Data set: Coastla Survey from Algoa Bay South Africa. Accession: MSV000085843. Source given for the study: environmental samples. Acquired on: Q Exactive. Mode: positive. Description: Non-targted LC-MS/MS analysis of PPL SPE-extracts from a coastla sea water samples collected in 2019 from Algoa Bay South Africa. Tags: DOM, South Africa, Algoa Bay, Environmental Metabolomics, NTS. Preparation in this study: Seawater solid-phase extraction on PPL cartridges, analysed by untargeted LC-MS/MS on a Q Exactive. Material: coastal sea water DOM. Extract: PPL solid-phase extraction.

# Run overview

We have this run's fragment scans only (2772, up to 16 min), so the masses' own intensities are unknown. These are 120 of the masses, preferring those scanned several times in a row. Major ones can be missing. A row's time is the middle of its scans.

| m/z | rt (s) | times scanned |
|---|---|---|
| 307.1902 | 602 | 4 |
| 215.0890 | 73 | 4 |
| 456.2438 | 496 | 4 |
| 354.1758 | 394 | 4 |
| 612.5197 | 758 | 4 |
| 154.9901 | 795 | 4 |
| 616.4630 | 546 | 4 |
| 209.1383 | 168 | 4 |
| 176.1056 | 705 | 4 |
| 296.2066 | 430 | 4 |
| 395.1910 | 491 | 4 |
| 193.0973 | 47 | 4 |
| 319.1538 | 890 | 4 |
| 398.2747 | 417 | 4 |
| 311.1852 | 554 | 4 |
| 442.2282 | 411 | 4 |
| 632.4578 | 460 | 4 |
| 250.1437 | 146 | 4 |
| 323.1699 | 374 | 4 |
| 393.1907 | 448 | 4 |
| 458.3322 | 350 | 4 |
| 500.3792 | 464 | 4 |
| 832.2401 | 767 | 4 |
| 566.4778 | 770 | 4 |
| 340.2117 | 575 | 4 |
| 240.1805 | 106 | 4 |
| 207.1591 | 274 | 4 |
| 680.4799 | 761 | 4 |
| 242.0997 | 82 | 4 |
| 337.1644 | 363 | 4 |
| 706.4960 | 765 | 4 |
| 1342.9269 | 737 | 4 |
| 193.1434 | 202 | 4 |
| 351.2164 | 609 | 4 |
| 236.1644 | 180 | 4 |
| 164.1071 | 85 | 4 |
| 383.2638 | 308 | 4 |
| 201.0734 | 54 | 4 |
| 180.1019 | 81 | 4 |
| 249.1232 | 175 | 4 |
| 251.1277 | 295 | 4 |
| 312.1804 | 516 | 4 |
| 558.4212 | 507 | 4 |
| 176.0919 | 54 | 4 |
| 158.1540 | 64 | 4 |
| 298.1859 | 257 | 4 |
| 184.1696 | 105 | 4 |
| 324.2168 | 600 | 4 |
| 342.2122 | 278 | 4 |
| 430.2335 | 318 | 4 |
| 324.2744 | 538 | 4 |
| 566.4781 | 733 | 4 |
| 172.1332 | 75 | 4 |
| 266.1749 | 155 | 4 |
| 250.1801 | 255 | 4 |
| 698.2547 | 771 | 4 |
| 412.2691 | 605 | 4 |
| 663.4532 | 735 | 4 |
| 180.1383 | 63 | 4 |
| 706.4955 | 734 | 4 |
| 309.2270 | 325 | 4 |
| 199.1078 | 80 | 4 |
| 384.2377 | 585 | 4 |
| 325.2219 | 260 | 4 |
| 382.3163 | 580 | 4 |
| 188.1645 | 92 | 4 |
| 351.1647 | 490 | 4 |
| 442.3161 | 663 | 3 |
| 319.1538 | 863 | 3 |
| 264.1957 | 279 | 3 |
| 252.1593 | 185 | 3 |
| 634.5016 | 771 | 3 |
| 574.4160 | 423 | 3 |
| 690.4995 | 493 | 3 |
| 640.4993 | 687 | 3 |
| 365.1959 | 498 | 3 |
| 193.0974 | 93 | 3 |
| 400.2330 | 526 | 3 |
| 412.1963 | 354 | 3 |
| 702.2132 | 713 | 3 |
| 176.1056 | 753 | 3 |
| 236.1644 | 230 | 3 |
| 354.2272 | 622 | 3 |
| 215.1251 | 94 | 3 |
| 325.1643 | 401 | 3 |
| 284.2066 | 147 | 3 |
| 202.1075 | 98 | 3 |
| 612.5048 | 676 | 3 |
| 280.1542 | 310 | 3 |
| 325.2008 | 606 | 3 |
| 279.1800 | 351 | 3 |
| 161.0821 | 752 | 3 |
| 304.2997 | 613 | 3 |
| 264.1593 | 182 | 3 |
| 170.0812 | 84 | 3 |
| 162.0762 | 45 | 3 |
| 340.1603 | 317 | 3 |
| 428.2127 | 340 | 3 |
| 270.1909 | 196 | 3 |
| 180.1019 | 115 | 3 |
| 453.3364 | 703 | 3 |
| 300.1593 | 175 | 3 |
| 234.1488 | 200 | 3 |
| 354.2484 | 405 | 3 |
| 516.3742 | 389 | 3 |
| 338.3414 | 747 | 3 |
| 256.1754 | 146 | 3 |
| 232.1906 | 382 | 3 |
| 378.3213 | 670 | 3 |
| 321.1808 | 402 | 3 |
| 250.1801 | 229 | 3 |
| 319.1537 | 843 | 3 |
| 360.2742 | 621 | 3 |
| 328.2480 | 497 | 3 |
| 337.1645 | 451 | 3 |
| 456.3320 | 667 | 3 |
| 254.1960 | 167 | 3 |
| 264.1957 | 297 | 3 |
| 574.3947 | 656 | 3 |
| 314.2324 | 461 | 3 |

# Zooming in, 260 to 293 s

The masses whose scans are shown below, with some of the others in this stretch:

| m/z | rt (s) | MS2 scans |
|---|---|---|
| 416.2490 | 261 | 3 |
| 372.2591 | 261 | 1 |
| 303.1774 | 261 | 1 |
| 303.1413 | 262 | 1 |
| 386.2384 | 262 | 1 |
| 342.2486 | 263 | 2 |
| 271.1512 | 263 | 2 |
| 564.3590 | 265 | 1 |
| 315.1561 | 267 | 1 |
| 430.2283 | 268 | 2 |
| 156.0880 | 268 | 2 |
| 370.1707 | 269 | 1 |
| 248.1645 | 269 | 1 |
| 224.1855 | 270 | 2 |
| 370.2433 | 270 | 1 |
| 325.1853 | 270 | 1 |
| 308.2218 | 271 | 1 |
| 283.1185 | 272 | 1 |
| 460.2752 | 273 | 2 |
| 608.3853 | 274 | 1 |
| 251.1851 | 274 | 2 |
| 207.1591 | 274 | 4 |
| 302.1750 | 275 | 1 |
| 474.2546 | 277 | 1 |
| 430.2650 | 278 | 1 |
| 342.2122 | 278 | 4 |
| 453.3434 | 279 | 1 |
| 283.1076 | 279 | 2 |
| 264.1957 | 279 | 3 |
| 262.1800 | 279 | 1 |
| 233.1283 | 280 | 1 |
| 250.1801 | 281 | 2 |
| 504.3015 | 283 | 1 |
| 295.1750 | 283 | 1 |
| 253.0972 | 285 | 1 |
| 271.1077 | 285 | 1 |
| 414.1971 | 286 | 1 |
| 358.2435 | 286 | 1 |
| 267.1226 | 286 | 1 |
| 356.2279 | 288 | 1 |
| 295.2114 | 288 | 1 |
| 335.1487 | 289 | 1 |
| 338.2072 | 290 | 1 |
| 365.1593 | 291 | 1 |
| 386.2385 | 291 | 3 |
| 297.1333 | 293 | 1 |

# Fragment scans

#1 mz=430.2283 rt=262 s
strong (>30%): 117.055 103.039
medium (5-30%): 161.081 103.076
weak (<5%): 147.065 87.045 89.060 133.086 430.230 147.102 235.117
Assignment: [M+NH4]+ of C17H32O11, probably COC(=O)COCCOCCOCCOCCOCCOCCOCC(=O)O. Estimated probability 0.74.
Chance of each structure for C17H32O11 [M+NH4]+: 74% COC(=O)COCCOCCOCCOCCOCCOCCOCC(=O)O; 26% something else
Assigned peaks: 87.045 = C4H7O2+; 89.060 = C4H9O2+; 103.039 = C4H7O3+; 103.076 = C5H11O2+; 117.055 = C5H9O3+ (piece *CCOCC(=O)OC); 147.065 = C6H11O4+; 161.081 = C7H13O4+ (piece *CCOCCOCC(=O)OC); 430.230 = C17H36NO11+ precursor

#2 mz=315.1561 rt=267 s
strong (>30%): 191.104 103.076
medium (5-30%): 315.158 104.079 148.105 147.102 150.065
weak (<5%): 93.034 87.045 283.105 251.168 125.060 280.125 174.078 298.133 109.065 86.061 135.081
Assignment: Likely formula C15H18N6O2 ([M+H]+, ion C15H19N6O2+). This scan alone may not settle the call. Estimated probability 0.87.
Chance of each structure for C15H18N6O2 [M+H]+: 13% COC(=O)C1C=CC(n2cnc3c(NC4CC4)nc(N)nc32)C1 (in silico); 87% something else
Assigned peaks: 87.045 = C4H7O2+; 93.034 = C6H5O+; 103.076 = C5H11O2+; 191.104 = C8H11N6+; 315.158 = C15H19N6O2+ precursor

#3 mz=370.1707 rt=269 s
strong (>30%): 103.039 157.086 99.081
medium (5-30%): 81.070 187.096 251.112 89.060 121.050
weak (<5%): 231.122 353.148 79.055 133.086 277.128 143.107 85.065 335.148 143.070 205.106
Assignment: Likely formula C14H24O10 ([M+NH4]+, ion C14H28NO10+). Estimated probability 0.95. Class: Carboxylic acids and derivatives.
Assigned peaks: 79.055 = C6H7+; 81.070 = C6H9+; 89.060 = C4H9O2+; 99.081 = C6H11O+; 103.039 = C4H7O3+; 121.050 = C4H9O4+; 157.086 = C8H13O3+; 187.096 = C9H15O4+; 231.122 = C11H19O5+; 251.112 = C10H19O7+

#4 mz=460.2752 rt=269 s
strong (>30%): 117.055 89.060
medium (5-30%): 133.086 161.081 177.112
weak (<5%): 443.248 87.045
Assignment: [M+NH4]+ of C19H38O11, probably COC(=O)COCCOCCOCCOCCOCCOCCOCCOCCO. Estimated probability 0.74. Class: Carboxylic acids and derivatives.
Chance of each structure for C19H38O11 [M+NH4]+: 74% COC(=O)COCCOCCOCCOCCOCCOCCOCCOCCO; 5% O=C(O)CCOCCOCCOCCOCCOCCOCCOCCOCCO; 21% something else
Assigned peaks: 87.045 = C4H7O2+; 89.060 = C4H9O2+ (piece *CCOCCO); 117.055 = C5H9O3+; 161.081 = C7H13O4+; 177.112 = C8H17O4+ (piece *CCOCCOCCOCCO); 443.248 = C19H39O11+ (NH3 lost)

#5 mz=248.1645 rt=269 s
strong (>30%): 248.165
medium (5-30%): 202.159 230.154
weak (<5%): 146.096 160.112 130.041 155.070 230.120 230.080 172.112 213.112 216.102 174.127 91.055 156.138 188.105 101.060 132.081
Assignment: Likely formula C15H21NO2 ([M+H]+, ion C15H22NO2+). Estimated probability 0.84.
Assigned peaks: 91.055 = C7H7+; 146.096 = C10H12N+; 156.138 = C9H18NO+ (C6H4O lost); 160.112 = C11H14N+ (C4H8O2 lost); 172.112 = C12H14N+ (C3H8O2 lost); 174.127 = C12H16N+ (C3H6O2 lost); 202.159 = C14H20N+ (CH2O2 lost); 230.154 = C15H20NO+ (H2O lost); 248.165 = C15H22NO2+ precursor

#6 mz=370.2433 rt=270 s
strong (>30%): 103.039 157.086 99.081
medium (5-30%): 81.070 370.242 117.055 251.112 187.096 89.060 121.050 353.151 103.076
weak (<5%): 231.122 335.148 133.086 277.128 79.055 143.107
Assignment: Likely formula C16H32O8 ([M+NH4]+, ion C16H36NO8+). This scan alone may not settle the call. Estimated probability 0.92.
Chance of each structure for C16H32O8 [M+NH4]+: 12% COC(=O)COCCOCCOCCOCCOCCOC(C)C; 5% CCOC(=O)CCOCCOCCOCCOCCOCCOC; 83% something else
Assigned peaks: 81.070 = C6H9+; 89.060 = C4H9O2+; 99.081 = C6H11O+; 103.039 = C4H7O3+; 103.076 = C5H11O2+; 117.055 = C5H9O3+; 121.050 = C4H9O4+; 157.086 = C8H13O3+; 187.096 = C9H15O4+; 370.242 = C16H36NO8+ precursor

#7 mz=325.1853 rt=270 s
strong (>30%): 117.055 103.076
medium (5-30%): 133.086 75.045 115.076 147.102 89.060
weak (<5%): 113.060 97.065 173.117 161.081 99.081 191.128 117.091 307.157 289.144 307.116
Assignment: [M+H]+ of C14H28O8; a weak lead is COCCOCCOCCOCCOCCOCC(=O)OC or something close to it. Estimated probability 0.50. Class: Carboxylic acids and derivatives.
Chance of each structure for C14H28O8 [M+H]+: 16% COCCOCCOCCOCCOCCOCC(=O)OC; 84% something else
Assigned peaks: 75.045 = C3H7O2+; 89.060 = C4H9O2+; 97.065 = C6H9O+; 103.076 = C5H11O2+; 113.060 = C6H9O2+; 115.076 = C6H11O2+; 117.055 = C5H9O3+; 147.102 = C7H15O3+; 161.081 = C7H13O4+; 173.117 = C9H17O3+

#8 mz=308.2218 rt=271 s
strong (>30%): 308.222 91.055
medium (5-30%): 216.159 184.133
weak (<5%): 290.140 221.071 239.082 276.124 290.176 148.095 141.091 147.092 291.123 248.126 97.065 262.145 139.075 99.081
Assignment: Likely formula C18H29NO3 ([M+H]+, ion C18H30NO3+). Estimated probability 0.85.
Assigned peaks: 91.055 = C7H7+; 141.091 = C8H13O2+; 184.133 = C10H18NO2+; 216.159 = C11H22NO3+ (C7H8 lost); 308.222 = C18H30NO3+ precursor

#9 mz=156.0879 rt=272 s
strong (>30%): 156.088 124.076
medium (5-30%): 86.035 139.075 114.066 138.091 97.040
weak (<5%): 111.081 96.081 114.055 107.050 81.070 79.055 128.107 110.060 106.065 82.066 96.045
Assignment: Ion formula C5H10N5O+; adduct and structure open.

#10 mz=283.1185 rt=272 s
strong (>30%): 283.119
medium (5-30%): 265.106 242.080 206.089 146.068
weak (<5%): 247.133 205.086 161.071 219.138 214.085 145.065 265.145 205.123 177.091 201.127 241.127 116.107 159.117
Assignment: Likely calcium adduct ion: CaC11H24O4Na+. Estimated probability 0.53.

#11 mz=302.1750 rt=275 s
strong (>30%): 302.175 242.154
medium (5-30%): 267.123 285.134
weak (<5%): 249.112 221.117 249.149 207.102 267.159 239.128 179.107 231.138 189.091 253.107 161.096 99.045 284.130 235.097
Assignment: Ion formula probably C18H24NO3+. Estimated probability 0.80.
Assigned peaks: 179.107 = C11H15O2+; 189.091 = C12H13O2+; 207.102 = C12H15O3+ (C6H9N lost); 221.117 = C13H17O3+ (C5H7N lost); 231.138 = C15H19O2+ (C3H5NO lost); 242.154 = C16H20NO+ (C2H4O2 lost); 249.149 = C15H21O3+ (C3H3N lost); 302.175 = C18H24NO3+ precursor

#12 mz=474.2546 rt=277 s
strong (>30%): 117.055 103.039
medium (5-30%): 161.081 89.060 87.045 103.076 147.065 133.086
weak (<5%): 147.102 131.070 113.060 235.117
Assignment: [M+NH4]+ of C19H36O12, probably COC(=O)COCCOCCOCCOCCOCCOCCOCCOCC(=O)O. Estimated probability 0.72. Class: Carboxylic acids and derivatives.
Chance of each structure for C19H36O12 [M+NH4]+: 72% COC(=O)COCCOCCOCCOCCOCCOCCOCCOCC(=O)O; 28% something else
Assigned peaks: 87.045 = C4H7O2+; 89.060 = C4H9O2+; 103.039 = C4H7O3+; 103.076 = C5H11O2+; 117.055 = C5H9O3+ (piece *CCOCC(=O)OC); 147.065 = C6H11O4+; 161.081 = C7H13O4+ (piece *CCOCCOCC(=O)OC)

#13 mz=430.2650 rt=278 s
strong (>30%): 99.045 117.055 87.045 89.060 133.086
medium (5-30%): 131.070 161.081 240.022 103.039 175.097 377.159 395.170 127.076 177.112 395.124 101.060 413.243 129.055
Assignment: [M+NH4]+ of C18H36O10; a weak lead is COC(=O)CCOCCOCCOCCOCCOCCOCCOCCO or something close to it. Estimated probability 0.51.
Chance of each structure for C18H36O10 [M+NH4]+: 27% COC(=O)CCOCCOCCOCCOCCOCCOCCOCCO; 73% something else
Assigned peaks: 87.045 = C4H7O2+; 89.060 = C4H9O2+; 99.045 = C5H7O2+; 101.060 = C5H9O2+; 103.039 = C4H7O3+; 117.055 = C5H9O3+; 127.076 = C7H11O2+; 129.055 = C6H9O3+; 131.070 = C6H11O3+; 161.081 = C7H13O4+; 175.097 = C8H15O4+; 177.112 = C8H17O4+

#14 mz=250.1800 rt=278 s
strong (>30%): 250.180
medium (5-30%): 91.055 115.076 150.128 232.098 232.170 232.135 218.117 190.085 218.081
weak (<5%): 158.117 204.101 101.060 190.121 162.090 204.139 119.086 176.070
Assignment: Likely formula C15H23NO2 ([M+H]+, ion C15H24NO2+). Estimated probability 0.86.
Assigned peaks: 91.055 = C7H7+; 101.060 = C5H9O2+; 115.076 = C6H11O2+; 119.086 = C9H11+; 150.128 = C10H16N+; 158.117 = C8H16NO2+ (C7H8 lost); 232.170 = C15H22NO+ (H2O lost); 250.180 = C15H24NO2+ precursor

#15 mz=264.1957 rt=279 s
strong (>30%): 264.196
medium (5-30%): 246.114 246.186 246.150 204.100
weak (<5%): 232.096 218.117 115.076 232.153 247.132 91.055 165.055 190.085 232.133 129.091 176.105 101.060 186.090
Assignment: Ion formula C16H26NO2+; adduct and structure open.

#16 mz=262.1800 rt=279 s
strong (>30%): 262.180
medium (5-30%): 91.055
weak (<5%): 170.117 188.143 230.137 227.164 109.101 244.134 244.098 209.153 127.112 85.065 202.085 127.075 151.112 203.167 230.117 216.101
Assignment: Likely formula C16H23NO2 ([M+H]+, ion C16H24NO2+). Estimated probability 0.91.
Chance of each structure for C16H23NO2 [M+H]+: 31% Ethoheptazine, CCOC(=O)C1(c2ccccc2)CCCN(C)CC1; 69% something else
Assigned peaks: 85.065 = C5H9O+; 91.055 = C7H7+; 109.101 = C8H13+; 127.075 = C7H11O2+; 127.112 = C8H15O+; 151.112 = C10H15O+; 170.117 = C9H16NO2+ (C7H8 lost); 188.143 = C13H18N+ (C3H6O2 lost); 203.167 = C14H21N+•; 209.153 = C13H21O2+ (C3H3N lost); 262.180 = C16H24NO2+ precursor

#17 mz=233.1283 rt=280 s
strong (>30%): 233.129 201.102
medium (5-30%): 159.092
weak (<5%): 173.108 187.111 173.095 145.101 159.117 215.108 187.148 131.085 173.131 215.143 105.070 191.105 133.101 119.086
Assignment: Likely formula C13H16N2O2 ([M+H]+, ion C13H17N2O2+). Estimated probability 0.72.
Assigned peaks: 159.092 = C10H11N2+ (C3H6O2 lost); 159.117 = C12H15+ (CH2N2O2 lost); 173.095 = C12H13O+ (CH4N2O lost); 173.108 = C11H13N2+ (C2H4O2 lost); 201.102 = C12H13N2O+ (CH4O lost); 233.129 = C13H17N2O2+ precursor

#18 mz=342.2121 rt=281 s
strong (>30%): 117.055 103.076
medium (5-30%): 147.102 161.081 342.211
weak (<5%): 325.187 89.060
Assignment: Tentatively COCCOCCOCCOCCOCCOCC(=O)OC (C14H28O8, [M+NH4]+). Estimated probability 0.62. Class: Carboxylic acids and derivatives.
Chance of each structure for C14H28O8 [M+NH4]+: 62% COCCOCCOCCOCCOCCOCC(=O)OC; 38% something else
Assigned peaks: 103.076 = C5H11O2+; 117.055 = C5H9O3+; 147.102 = C7H15O3+; 161.081 = C7H13O4+; 325.187 = C14H29O8+ (NH3 lost); 342.211 = C14H32NO8+ precursor

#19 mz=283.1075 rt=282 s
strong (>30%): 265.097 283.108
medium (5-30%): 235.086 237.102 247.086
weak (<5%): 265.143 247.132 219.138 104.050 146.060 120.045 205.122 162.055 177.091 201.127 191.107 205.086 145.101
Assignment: Likely formula C16H14N2O3 ([M+H]+, ion C16H15N2O3+). Estimated probability 0.89.
Assigned peaks: 235.086 = C15H11N2O+ (CH4O2 lost); 237.102 = C15H13N2O+ (CH2O2 lost); 247.086 = C16H11N2O+ (2 H2O lost); 265.097 = C16H13N2O2+ (H2O lost); 283.108 = C16H15N2O3+ precursor

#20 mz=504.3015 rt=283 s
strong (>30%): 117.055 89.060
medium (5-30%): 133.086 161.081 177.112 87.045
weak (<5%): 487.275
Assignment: [M+NH4]+ of C21H42O12, probably COC(=O)COCCOCCOCCOCCOCCOCCOCCOCCOCCO. Estimated probability 0.79. Class: Carboxylic acids and derivatives.
Chance of each structure for C21H42O12 [M+NH4]+: 79% COC(=O)COCCOCCOCCOCCOCCOCCOCCOCCOCCO; 21% something else
Assigned peaks: 87.045 = C4H7O2+; 89.060 = C4H9O2+ (piece *CCOCCO); 117.055 = C5H9O3+; 161.081 = C7H13O4+; 177.112 = C8H17O4+ (piece *CCOCCOCCOCCO)

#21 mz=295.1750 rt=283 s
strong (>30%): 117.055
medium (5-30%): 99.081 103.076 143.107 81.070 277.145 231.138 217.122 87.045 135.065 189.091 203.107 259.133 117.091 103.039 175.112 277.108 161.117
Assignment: Likely formula C13H26O7 ([M+H]+, ion C13H27O7+). Estimated probability 0.90.
Assigned peaks: 81.070 = C6H9+; 87.045 = C4H7O2+; 99.081 = C6H11O+; 103.039 = C4H7O3+; 103.076 = C5H11O2+; 117.055 = C5H9O3+; 117.091 = C6H13O2+; 143.107 = C8H15O2+; 161.117 = C8H17O3+; 175.112 = C12H15O+

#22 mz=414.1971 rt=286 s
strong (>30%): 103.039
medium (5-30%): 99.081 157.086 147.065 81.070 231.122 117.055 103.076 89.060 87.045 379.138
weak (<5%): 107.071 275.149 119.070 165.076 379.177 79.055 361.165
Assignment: Ion formula probably C16H32NO11+. Estimated probability 0.53.
Assigned peaks: 81.070 = C6H9+; 87.045 = C4H7O2+; 89.060 = C4H9O2+; 99.081 = C6H11O+; 103.039 = C4H7O3+; 103.076 = C5H11O2+; 117.055 = C5H9O3+; 147.065 = C6H11O4+; 157.086 = C8H13O3+; 231.122 = C11H19O5+

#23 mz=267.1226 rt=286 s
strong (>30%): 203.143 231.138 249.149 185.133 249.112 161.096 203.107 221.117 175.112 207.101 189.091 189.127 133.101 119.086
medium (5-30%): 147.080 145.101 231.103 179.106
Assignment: Losses from the precursor: H2O to 249.112, CH2O2 to 221.117, C2H4O2 to 207.101, CH2O2 + H2O to 203.107. Small ions: 119.086 C9H11+.

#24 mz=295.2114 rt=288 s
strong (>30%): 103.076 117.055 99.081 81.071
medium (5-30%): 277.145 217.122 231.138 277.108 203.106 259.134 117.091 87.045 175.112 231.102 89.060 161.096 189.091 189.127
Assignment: Likely formula C14H30O6 ([M+H]+, ion C14H31O6+). This scan alone may not settle the call. Estimated probability 0.89.
Assigned peaks: 81.071 = C6H9+; 87.045 = C4H7O2+; 89.060 = C4H9O2+; 99.081 = C6H11O+; 103.076 = C5H11O2+; 117.055 = C5H9O3+; 117.091 = C6H13O2+; 161.096 = C11H13O+

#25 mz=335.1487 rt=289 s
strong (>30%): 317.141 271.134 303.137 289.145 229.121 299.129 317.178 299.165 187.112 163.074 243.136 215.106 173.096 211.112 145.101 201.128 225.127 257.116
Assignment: Losses from the precursor: 2 H2O to 299.129, CH2O2 to 289.145, CH2O2 + H2O to 271.134, C6H10O5 to 173.096.

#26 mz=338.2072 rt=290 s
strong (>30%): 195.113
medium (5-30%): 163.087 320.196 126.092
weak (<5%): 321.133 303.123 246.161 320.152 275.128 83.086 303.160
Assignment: Likely formula C17H27N3O4 ([M+H]+, ion C17H28N3O4+). Estimated probability 0.72.
Assigned peaks: 126.092 = C7H12NO+; 163.087 = C9H11N2O+; 195.113 = C10H15N2O2+

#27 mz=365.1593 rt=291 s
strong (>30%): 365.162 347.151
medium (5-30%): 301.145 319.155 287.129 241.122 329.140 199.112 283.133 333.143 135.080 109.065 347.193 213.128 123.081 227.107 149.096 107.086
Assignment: Likely formula C19H24O7 ([M+H]+, ion C19H25O7+). Estimated probability 0.93.
Assigned peaks: 107.086 = C8H11+; 109.065 = C7H9O+; 123.081 = C8H11O+; 149.096 = C10H13O+; 199.112 = C14H15O+; 213.128 = C15H17O+; 227.107 = C15H15O2+; 241.122 = C16H17O2+; 283.133 = C18H19O3+; 287.129 = C17H19O4+ (C2H6O3 lost); 319.155 = C18H23O5+ (CH2O2 lost); 365.162 = C19H25O7+ precursor

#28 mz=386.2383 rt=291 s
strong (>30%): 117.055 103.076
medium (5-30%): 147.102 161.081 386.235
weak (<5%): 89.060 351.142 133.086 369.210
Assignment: Tentatively COCCOCCOCCOCCOCCOCCOCC(=O)OC (C16H32O9, [M+NH4]+). Estimated probability 0.68. Class: Carboxylic acids and derivatives.
Chance of each structure for C16H32O9 [M+NH4]+: 68% COCCOCCOCCOCCOCCOCCOCC(=O)OC; 3% COCCOCCOCCOCCOCCOCCOCCC(=O)O; 29% something else
Assigned peaks: 103.076 = C5H11O2+; 117.055 = C5H9O3+; 147.102 = C7H15O3+; 161.081 = C7H13O4+; 386.235 = C16H36NO9+ precursor

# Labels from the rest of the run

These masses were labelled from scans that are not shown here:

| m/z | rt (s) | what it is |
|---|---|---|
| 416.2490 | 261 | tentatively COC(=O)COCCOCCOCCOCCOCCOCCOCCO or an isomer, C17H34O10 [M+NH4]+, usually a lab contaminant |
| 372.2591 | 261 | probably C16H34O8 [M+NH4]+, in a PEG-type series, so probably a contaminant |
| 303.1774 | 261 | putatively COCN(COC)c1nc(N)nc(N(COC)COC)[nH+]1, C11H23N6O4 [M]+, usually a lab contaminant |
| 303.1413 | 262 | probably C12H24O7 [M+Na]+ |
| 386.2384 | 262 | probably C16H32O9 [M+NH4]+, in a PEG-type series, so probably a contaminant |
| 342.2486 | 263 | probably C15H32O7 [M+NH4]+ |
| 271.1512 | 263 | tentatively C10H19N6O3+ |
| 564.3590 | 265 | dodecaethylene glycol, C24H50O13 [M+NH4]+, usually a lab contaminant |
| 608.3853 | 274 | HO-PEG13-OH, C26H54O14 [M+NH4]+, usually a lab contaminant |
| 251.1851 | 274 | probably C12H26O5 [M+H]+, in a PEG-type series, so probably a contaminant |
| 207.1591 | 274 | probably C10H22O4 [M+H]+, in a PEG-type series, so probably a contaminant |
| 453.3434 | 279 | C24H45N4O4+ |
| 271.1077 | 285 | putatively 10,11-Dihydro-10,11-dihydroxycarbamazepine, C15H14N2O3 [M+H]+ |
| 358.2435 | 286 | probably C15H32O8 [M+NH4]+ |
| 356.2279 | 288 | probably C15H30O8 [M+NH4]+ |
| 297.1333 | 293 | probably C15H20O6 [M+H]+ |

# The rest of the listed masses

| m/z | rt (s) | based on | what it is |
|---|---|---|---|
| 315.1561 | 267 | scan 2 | probably C15H18N6O2 [M+H]+ |
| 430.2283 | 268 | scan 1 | likely COC(=O)COCCOCCOCCOCCOCCOCCOCC(=O)O, C17H32O11 [M+NH4]+, usually a lab contaminant |
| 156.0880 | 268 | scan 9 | probably C5H10N5O+ |
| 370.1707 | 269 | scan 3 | probably C14H24O10 [M+NH4]+ |
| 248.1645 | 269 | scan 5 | probably C15H21NO2 [M+H]+ |
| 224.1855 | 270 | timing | probably [M+NH4]+ of the molecule that gives 207.1591 (C10H22O4), in a PEG-type series, so probably a contaminant |
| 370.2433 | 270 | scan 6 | probably C16H32O8 [M+NH4]+ |
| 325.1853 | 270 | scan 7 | tentatively COCCOCCOCCOCCOCCOCC(=O)OC or an isomer, C14H28O8 [M+H]+, usually a lab contaminant |
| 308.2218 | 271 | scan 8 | probably C18H29NO3 [M+H]+ |
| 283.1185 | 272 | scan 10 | probably a calcium adduct ion |
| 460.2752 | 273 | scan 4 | likely COC(=O)COCCOCCOCCOCCOCCOCCOCCOCCO, C19H38O11 [M+NH4]+, usually a lab contaminant |
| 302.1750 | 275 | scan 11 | tentatively C18H24NO3+ |
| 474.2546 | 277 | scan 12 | likely COC(=O)COCCOCCOCCOCCOCCOCCOCCOCC(=O)O, C19H36O12 [M+NH4]+, usually a lab contaminant |
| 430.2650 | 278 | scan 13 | tentatively COC(=O)CCOCCOCCOCCOCCOCCOCCOCCO or an isomer, C18H36O10 [M+NH4]+, usually a lab contaminant |
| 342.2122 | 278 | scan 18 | tentatively COCCOCCOCCOCCOCCOCC(=O)OC, C14H28O8 [M+NH4]+, usually a lab contaminant |
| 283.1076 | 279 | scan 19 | probably C16H14N2O3 [M+H]+ |
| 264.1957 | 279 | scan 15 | probably C16H26NO2+ |
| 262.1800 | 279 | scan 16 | probably C16H23NO2 [M+H]+ |
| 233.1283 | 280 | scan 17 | probably C13H16N2O2 [M+H]+ |
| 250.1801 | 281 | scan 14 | probably C15H23NO2 [M+H]+ |
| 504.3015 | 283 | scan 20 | likely COC(=O)COCCOCCOCCOCCOCCOCCOCCOCCOCCO, C21H42O12 [M+NH4]+, usually a lab contaminant |
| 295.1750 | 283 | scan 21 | probably C13H26O7 [M+H]+ |
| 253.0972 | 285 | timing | probably [M+H-H2O]+ of the molecule that gives 271.1077 (putatively 10,11-Dihydro-10,11-dihydroxycarbamazepine) |
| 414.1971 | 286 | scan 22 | tentatively C16H32NO11+ |
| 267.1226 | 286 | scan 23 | unknown |
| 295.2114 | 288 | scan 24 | probably C14H30O6 [M+H]+, in a PEG-type series, so probably a contaminant |
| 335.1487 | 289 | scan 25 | unknown |
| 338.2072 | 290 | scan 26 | probably C17H27N3O4 [M+H]+ |
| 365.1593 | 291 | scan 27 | probably C19H24O7 [M+H]+ |
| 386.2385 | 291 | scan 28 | tentatively COCCOCCOCCOCCOCCOCCOCC(=O)OC, C16H32O9 [M+NH4]+, usually a lab contaminant |

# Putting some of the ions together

- At 274 s, 2 masses probably come from one molecule, C10H22O4, in a PEG-type series, so probably a contaminant: 207.1591 [M+H]+ and 224.1855 [M+NH4]+.
- At 285 s, 2 masses probably come from one molecule, putatively 10,11-Dihydro-10,11-dihydroxycarbamazepine (C15H14N2O3): 271.1077 [M+H]+ and 253.0972 [M+H-H2O]+.